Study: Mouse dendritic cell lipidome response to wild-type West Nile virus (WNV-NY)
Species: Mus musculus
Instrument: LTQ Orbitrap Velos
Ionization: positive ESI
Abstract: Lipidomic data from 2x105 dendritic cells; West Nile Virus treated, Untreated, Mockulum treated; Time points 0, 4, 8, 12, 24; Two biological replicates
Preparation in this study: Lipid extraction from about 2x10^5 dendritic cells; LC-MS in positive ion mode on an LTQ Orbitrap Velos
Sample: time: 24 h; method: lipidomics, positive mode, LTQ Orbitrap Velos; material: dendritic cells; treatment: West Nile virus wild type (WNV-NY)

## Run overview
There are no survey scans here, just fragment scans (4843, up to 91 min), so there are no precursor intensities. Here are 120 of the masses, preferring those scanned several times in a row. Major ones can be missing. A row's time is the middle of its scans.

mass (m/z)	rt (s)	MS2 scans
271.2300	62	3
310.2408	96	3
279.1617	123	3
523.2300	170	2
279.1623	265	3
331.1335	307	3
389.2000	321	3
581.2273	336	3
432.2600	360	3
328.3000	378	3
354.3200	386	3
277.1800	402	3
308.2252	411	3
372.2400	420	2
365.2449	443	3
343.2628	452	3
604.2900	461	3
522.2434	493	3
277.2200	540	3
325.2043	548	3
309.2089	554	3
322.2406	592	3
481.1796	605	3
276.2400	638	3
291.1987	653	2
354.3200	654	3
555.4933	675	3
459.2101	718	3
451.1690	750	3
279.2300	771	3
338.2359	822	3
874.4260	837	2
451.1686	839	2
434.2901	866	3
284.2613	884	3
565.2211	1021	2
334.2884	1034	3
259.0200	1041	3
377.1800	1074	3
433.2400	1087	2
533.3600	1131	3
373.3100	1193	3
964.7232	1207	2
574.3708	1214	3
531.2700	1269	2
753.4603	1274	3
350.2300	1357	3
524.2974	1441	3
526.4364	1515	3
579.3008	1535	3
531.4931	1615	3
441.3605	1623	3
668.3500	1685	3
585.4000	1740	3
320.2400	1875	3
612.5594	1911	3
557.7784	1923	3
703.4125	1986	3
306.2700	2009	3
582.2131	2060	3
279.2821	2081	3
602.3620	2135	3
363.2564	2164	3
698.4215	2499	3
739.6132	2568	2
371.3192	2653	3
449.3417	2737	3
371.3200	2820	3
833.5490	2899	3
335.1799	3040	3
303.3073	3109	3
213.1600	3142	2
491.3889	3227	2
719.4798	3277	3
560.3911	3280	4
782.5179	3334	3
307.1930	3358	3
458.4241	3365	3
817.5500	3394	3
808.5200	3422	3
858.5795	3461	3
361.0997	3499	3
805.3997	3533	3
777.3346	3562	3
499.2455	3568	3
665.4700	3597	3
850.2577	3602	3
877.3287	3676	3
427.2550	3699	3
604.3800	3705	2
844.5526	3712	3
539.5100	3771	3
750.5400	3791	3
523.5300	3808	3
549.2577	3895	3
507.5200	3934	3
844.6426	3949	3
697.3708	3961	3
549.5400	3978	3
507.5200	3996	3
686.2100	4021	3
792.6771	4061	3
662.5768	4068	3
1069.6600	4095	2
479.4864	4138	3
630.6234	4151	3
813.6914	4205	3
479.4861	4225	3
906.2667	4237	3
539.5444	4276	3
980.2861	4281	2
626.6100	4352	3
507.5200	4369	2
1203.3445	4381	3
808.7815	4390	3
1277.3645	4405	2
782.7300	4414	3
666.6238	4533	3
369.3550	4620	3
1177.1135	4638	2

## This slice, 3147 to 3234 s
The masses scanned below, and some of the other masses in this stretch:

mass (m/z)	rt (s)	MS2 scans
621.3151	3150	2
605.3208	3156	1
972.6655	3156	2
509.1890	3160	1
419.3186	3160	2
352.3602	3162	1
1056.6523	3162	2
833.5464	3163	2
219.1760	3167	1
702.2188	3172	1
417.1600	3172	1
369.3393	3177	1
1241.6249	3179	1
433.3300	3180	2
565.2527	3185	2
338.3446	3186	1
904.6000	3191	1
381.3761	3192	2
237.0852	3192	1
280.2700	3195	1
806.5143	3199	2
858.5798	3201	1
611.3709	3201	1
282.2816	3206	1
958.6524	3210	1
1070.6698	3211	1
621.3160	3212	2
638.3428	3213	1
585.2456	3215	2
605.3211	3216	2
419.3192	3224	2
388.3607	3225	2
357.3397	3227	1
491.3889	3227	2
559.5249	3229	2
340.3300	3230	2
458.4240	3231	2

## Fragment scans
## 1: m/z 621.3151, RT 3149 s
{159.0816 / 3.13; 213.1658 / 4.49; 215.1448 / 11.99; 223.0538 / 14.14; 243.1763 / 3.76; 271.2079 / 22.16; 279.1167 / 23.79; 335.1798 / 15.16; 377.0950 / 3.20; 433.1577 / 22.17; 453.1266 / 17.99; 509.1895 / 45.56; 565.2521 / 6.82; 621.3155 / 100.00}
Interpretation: Likely formula C33H50O7P2 ([M+H]+, ion C33H51O7P2+). (p = 0.96) Likely class: Benzene and substituted derivatives.

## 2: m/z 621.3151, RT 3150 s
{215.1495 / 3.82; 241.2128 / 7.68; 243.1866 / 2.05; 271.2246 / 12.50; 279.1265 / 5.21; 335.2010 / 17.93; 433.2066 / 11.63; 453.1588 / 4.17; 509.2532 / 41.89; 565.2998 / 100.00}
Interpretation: The ion is C33H51O7P2+. A better scan would help confirm this.

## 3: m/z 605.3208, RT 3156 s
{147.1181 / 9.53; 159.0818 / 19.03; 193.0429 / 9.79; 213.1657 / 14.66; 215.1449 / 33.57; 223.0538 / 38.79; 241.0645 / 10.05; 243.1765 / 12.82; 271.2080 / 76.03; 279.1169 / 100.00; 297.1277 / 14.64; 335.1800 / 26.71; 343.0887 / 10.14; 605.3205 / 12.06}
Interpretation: C33H50O6P2, [M+H]+: Bis (2,4-di-tert-butylphenyl) pentaerythritol diphosphite or an isomer (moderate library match). CC(C)(C)c1ccc(OP2OCC3(CO2)COP(Oc2ccc(C(C)(C)C)cc2C(C)(C)C)OC3)c(C(C)(C)C)c1

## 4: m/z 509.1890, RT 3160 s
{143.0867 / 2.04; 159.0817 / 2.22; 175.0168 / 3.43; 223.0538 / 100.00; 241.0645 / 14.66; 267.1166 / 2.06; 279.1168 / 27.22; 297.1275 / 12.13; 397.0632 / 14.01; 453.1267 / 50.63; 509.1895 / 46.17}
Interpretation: Likely metal adduct ion. (p = 0.66)

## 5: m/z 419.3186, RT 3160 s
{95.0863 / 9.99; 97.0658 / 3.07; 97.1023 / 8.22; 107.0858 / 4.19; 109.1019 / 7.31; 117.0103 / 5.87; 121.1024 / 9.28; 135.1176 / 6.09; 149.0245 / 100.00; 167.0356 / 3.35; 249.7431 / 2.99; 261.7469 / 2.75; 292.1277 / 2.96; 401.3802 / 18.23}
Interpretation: Likely formula C26H42O4 ([M+H]+, ion C26H43O4+). (p = 0.81). Likely class: Benzene and substituted derivatives.
Candidates for C26H42O4 [M+H]+, with the chance of each: Dinonyl phthalate, CCCCCCCCCOC(=O)c1ccccc1C(=O)OCCCCCCCCC (5%) | Octyl decyl phthalate, CCCCCCCCCCOC(=O)c1ccccc1C(=O)OCCCCCCCC (5%) | Diisononyl phthalate, CC(C)CCCCCCOC(=O)c1ccccc1C(=O)OCCCCCCC(C)C (5%) | 2-O-dodecyl 1-O-hexyl benzene-1,2-dicarboxylate, CCCCCCCCCCCCOC(=O)c1ccccc1C(=O)OCCCCCC (3%) | other (82%)

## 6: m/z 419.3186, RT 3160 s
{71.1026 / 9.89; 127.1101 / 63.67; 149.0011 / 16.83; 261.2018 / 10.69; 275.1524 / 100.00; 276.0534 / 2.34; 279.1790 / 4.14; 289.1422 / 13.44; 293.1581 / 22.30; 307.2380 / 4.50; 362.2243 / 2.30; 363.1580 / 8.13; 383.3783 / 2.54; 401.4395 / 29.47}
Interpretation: Ion formula probably C26H43O4+. A better scan would help confirm this. Some main peaks are unassigned, so the spectrum may be mixed.

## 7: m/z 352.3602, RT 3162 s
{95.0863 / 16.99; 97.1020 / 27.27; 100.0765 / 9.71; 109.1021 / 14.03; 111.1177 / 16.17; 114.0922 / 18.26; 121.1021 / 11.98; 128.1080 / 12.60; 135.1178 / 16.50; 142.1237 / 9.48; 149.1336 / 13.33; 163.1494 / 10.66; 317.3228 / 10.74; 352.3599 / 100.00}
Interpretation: Likely formula C23H45NO ([M+H]+, ion C23H46NO+). (p = 0.97) Likely class: Fatty Acyls.

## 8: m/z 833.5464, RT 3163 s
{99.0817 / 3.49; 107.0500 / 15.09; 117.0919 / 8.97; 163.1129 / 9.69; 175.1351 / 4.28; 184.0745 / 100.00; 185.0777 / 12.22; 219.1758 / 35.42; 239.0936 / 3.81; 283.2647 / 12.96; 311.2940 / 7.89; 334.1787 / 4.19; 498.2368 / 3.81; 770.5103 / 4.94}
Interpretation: By mass alone: 163.1129 C11H15O+, 117.0919 C6H13O2+, 107.0500 C7H7O+.

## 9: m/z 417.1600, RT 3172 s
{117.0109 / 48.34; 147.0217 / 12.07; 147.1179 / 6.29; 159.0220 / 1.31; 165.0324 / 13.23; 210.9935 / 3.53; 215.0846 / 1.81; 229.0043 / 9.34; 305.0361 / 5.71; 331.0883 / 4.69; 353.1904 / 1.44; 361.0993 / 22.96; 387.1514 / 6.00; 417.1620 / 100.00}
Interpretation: Tentatively CC(C)(C)c1ccc(OP2OCC3(COP(O)OC3)CO2)c(C(C)(C)C)c1 or a related isomer (C19H30O6P2, [M+H]+). (p = 0.52).
Candidates for C19H30O6P2 [M+H]+, with the chance of each: CC(C)(C)c1ccc(OP2OCC3(COP(O)OC3)CO2)c(C(C)(C)C)c1 (35%) | CC(C)(C)c1cccc(C(C)(C)C)c1OP1OCC2(COP(O)OC2)CO1 (in silico) (3%) | other (62%)

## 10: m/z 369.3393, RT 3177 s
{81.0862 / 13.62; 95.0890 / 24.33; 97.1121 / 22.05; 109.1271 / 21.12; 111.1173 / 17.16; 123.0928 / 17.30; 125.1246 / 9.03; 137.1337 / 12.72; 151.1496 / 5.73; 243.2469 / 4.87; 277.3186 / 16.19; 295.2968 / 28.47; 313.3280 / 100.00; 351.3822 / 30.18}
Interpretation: The ion is C23H45O3+. A better scan would help confirm this. Some main peaks are unassigned, so the spectrum may be mixed.

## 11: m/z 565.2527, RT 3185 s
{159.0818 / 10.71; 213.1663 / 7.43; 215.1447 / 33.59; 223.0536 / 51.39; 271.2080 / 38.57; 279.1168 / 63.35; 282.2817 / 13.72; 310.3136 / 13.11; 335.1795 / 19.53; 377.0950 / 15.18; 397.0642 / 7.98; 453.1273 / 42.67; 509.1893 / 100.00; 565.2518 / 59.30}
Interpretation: Losses from the precursor: C4H8 to 509.1893. Ion formula probably C29H43O7P2+. (p = 0.58)

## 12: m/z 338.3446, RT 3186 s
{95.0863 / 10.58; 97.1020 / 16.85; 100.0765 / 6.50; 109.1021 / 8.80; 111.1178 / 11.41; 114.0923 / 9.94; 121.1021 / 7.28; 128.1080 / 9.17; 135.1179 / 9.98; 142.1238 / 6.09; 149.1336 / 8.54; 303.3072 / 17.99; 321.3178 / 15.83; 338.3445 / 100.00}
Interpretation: Likely formula C22H43NO ([M+H]+, ion C22H44NO+). (p = 0.97) Likely class: Fatty Acyls.

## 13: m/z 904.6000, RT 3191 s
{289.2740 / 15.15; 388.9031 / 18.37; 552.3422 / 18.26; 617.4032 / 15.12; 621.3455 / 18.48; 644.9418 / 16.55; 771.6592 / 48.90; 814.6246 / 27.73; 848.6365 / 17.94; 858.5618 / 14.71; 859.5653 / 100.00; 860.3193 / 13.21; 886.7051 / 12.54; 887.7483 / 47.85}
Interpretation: Ion formula probably C47H87NO13P+.

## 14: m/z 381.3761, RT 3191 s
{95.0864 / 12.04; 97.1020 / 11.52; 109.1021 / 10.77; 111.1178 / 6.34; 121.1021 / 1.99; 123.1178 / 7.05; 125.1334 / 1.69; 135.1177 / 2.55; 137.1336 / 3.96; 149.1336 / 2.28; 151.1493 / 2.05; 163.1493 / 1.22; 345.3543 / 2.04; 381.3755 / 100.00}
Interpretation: Likely formula C25H48O2 ([M+H]+, ion C25H49O2+). (p = 0.82)

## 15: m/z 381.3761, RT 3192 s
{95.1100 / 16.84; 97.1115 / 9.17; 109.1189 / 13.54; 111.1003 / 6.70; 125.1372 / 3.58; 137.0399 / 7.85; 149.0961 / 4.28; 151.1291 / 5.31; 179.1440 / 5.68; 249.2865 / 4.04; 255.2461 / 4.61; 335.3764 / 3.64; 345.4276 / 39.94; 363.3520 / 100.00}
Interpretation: The ion is C25H49O2+. A better scan would help confirm this. Some main peaks are unassigned, so the spectrum may be mixed.

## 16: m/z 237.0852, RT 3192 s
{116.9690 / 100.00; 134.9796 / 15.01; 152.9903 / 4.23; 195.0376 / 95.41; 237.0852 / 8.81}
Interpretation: Probably not a sample metabolite as such: calcium adduct ion, CaC8H21O3S+. (p = 0.93)

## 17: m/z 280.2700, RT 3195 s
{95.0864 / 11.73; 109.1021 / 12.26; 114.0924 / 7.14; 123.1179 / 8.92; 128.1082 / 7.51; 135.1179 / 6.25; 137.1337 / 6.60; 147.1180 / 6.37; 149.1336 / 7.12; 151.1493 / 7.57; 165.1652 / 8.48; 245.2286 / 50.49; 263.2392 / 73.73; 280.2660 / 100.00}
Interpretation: Unassigned.

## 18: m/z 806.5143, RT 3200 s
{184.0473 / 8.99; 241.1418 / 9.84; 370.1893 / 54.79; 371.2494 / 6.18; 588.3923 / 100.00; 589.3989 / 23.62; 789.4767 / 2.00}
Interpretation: Likely formula C48H69N3O6 ([M+Na]+, ion C48H69N3NaO6+). (p = 0.75) Likely class: Benzene and substituted derivatives. A better scan would help confirm this.

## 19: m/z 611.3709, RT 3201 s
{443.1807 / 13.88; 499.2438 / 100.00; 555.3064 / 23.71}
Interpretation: Losses from the precursor: C4H8 to 555.3064. Ion formula probably C40H52O3P+. (p = 0.66). Likely class: Benzene and substituted derivatives.
Candidates for C40H51O3P [M+H]+, with the chance of each: CC(C)(C)c1ccc(OP(Oc2ccc(-c3ccccc3)cc2)Oc2ccc(C(C)(C)C)cc2C(C)(C)C)c(C(C)(C)C)c1 (in silico) (10%) | other (90%)

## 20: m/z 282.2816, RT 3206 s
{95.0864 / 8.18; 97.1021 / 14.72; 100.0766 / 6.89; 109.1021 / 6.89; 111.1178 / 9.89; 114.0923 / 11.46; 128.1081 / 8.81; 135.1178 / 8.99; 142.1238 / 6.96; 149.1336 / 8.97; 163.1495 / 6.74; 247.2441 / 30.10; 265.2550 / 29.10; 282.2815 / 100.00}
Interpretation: Losses from the precursor: NH3 to 265.2550, H2O + NH3 to 247.2441. Tentatively the lipid FA 18:1 amide (C18H35NO, [M+H]+). (p = 0.53)

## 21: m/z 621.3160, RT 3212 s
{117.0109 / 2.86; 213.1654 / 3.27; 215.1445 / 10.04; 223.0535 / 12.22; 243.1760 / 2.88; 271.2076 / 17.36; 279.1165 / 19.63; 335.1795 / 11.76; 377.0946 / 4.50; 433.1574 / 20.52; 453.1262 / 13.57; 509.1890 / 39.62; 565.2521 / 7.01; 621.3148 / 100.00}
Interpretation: Likely formula C33H50O7P2 ([M+H]+, ion C33H51O7P2+). (p = 0.96)

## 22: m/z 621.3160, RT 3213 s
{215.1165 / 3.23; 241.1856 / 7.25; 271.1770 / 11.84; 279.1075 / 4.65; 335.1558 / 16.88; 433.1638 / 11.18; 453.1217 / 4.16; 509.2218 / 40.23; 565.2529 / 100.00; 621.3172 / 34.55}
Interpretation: Losses from the precursor: C4H8 to 565.2529. Likely formula C33H50O7P2 ([M+H]+, ion C33H51O7P2+). (p = 0.89). Likely class: Benzene and substituted derivatives. A better scan would help confirm this.
Candidates for C33H50O7P2 [M+H]+, with the chance of each: CC(C)(C)c1ccc(OP2OCC3(CO2)COP(=O)(Oc2ccc(C(C)(C)C)cc2C(C)(C)C)OC3)c(C(C)(C)C)c1 (29%) | CC(C)(C)c1ccc(OP2(=O)OCC3(CO2)COP(=O)(c2ccc(C(C)(C)C)cc2C(C)(C)C)OC3)c(C(C)(C)C)c1 (in silico) (3%) | other (68%)

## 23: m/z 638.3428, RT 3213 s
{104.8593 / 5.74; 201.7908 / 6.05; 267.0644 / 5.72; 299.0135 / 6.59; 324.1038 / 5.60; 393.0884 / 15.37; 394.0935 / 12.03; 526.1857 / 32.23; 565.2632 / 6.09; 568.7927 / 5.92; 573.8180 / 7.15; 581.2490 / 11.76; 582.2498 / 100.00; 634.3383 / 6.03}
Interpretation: Ion formula probably C33H54NO7P2+. Another ion of the same compound would help confirm this. Some main peaks are unassigned, so the spectrum may be mixed.

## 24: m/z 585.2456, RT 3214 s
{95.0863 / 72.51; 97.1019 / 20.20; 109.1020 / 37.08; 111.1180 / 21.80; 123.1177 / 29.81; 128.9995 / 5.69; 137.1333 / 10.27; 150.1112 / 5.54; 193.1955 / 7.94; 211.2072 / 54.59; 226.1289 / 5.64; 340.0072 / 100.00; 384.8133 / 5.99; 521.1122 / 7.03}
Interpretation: By mass alone: 123.1177 C9H15+, 111.1180 C8H15+, 109.1020 C8H13+, 97.1019 C7H13+, 95.0863 C7H11+.

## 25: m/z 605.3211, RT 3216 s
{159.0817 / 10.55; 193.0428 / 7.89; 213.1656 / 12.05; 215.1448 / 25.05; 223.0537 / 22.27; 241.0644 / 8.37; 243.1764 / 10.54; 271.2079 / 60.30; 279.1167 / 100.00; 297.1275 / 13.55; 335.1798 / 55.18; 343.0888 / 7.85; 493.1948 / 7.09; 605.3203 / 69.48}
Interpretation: [M+H]+ of Bis (2,4-di-tert-butylphenyl) pentaerythritol diphosphite (C33H50O6P2); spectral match. CC(C)(C)c1ccc(OP2OCC3(CO2)COP(Oc2ccc(C(C)(C)C)cc2C(C)(C)C)OC3)c(C(C)(C)C)c1 Regioisomers cannot be ruled out by MS2.

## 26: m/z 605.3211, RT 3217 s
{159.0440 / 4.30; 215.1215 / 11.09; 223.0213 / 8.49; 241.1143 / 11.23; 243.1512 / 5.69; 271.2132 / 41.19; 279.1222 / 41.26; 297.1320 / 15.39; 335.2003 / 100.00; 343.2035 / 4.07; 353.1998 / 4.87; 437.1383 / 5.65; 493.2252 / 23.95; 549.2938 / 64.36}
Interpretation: The ion is C33H51O6P2+. A better scan would help confirm this.

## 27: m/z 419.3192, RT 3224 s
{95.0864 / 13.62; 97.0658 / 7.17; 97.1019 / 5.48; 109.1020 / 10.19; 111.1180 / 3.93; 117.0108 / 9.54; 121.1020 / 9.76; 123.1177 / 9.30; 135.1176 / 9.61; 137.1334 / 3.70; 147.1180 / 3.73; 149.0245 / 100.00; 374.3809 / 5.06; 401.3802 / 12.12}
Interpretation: Likely formula C26H42O4 ([M+H]+, ion C26H43O4+). (p = 0.83) Likely class: Benzene and substituted derivatives.

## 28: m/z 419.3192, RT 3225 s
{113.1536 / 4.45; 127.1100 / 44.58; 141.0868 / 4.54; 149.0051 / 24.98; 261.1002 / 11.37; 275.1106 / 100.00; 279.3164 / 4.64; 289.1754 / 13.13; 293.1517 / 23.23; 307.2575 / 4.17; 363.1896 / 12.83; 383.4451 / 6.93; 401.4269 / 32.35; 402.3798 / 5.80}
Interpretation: The ion is C26H43O4+. A better scan would help confirm this. Some main peaks are unassigned, so the spectrum may be mixed.

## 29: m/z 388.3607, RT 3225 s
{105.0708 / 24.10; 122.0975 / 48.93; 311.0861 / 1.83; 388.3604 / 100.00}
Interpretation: Likely formula C26H45NO ([M+H]+, ion C26H46NO+). (p = 0.99). Likely class: Fatty Acyls.
Candidates for C26H45NO [M+H]+, with the chance of each: N-(2-phenylethyl)octadecanamide, CCCCCCCCCCCCCCCCCC(=O)NCCc1ccccc1 (in silico) (17%) | other (83%)

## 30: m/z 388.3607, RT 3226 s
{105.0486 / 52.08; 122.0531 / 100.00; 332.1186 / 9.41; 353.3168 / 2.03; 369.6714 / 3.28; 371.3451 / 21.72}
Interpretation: The ion is C26H46NO+. A better scan would help confirm this. Some main peaks are unassigned, so the spectrum may be mixed.

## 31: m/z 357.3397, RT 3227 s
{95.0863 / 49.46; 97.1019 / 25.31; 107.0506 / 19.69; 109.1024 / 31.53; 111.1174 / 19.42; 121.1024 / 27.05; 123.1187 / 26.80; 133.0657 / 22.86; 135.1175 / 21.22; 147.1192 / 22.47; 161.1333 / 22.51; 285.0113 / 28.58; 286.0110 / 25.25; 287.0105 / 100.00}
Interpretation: Ion formula probably C22H45O3+. A better scan would help confirm this.

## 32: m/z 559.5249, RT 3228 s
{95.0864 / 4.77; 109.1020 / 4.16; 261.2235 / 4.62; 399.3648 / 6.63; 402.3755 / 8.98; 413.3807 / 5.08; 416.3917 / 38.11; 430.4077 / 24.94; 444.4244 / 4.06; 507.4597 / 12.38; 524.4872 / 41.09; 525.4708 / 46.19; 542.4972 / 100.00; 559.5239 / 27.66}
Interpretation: Ion formula probably C36H67N2O2+. (p = 0.81)

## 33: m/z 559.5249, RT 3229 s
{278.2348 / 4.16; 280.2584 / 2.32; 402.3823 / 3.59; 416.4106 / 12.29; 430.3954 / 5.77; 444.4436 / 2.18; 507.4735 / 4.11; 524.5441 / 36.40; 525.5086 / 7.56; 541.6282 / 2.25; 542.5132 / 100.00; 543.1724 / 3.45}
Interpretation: Ion formula probably C36H67N2O2+. A better scan would help confirm this.

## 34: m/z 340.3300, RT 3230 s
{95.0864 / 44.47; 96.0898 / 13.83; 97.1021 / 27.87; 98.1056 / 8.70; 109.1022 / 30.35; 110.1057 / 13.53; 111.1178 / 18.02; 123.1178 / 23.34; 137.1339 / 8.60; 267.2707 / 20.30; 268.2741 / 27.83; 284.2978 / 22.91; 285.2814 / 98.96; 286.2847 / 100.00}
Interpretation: By mass alone: 123.1178 C9H15+, 111.1178 C8H15+, 109.1022 C8H13+, 97.1021 C7H13+, 95.0864 C7H11+.

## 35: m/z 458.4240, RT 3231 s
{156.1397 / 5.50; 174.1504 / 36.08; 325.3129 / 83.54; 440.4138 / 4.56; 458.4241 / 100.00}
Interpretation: Likely formula C27H55NO4 ([M+H]+, ion C27H56NO4+). (p = 0.94). Likely class: Fatty Acyls.
Candidates for C27H55NO4 [M+H]+, with the chance of each: CCCCCCCCCCCCCCCCCC(=O)OC(C)CN(CC(C)O)CC(C)O (in silico) (10%) | other (90%)

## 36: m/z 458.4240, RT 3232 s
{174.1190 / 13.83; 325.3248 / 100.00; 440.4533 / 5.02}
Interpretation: Ion formula probably C27H56NO4+. Some main peaks are unassigned, so the spectrum may be mixed.

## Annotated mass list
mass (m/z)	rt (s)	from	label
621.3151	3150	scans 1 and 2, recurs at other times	probably C33H50O7P2 [M+H]+ (perhaps background, or a peak's tail)
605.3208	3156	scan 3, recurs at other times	tentatively Bis (2,4-di-tert-butylphenyl) pentaerythritol diphosphite or an isomer, C33H50O6P2 [M+H]+, usually a lab contaminant (perhaps background, or a peak's tail)
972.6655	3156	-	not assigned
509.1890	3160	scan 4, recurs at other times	probably a metal adduct ion (perhaps background, or a peak's tail)
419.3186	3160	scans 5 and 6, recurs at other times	probably C26H42O4 [M+H]+ (perhaps background, or a peak's tail)
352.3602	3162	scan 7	probably C23H45NO [M+H]+
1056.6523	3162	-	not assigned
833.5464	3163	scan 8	not assigned
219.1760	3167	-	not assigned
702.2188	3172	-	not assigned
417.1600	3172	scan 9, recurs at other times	tentatively CC(C)(C)c1ccc(OP2OCC3(COP(O)OC3)CO2)c(C(C)(C)C)c1 or an isomer, C19H30O6P2 [M+H]+, usually a lab contaminant (perhaps background, or a peak's tail)
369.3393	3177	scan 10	probably C23H45O3+ (the spectrum may be mixed)
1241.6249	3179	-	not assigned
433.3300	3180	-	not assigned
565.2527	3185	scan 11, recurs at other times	tentatively C29H43O7P2+ (perhaps background, or a peak's tail)
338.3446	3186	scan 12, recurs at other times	probably C22H43NO [M+H]+ (perhaps background, or a peak's tail)
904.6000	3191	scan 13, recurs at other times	tentatively C47H87NO13P+ (perhaps background, or a peak's tail)
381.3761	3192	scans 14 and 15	probably C25H48O2 [M+H]+
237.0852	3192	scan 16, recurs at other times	probably a calcium adduct ion (perhaps background, or a peak's tail)
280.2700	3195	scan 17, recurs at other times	not assigned (perhaps background, or a peak's tail)
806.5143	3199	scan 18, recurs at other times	probably C48H69N3O6 [M+Na]+ (perhaps background, or a peak's tail)
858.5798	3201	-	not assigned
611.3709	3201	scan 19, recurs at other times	tentatively C40H52O3P+ (perhaps background, or a peak's tail)
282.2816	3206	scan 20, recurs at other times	tentatively FA 18:1 amide, C18H35NO [M+H]+, usually a lab contaminant (perhaps background, or a peak's tail)
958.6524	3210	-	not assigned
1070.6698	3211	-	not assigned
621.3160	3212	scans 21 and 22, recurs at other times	probably C33H50O7P2 [M+H]+ (perhaps background, or a peak's tail)
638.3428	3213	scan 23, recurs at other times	tentatively C33H54NO7P2+ (the spectrum may be mixed) (perhaps background, or a peak's tail)
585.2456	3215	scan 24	not assigned
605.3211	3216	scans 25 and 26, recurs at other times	putatively Bis (2,4-di-tert-butylphenyl) pentaerythritol diphosphite, C33H50O6P2 [M+H]+, usually a lab contaminant (perhaps background, or a peak's tail)
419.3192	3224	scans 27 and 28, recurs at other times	probably C26H42O4 [M+H]+ (perhaps background, or a peak's tail)
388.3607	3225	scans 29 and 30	probably C26H45NO [M+H]+
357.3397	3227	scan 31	tentatively C22H45O3+
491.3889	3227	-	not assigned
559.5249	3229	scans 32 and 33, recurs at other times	tentatively C36H67N2O2+ (perhaps background, or a peak's tail)
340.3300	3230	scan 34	not assigned
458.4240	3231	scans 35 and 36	probably C27H55NO4 [M+H]+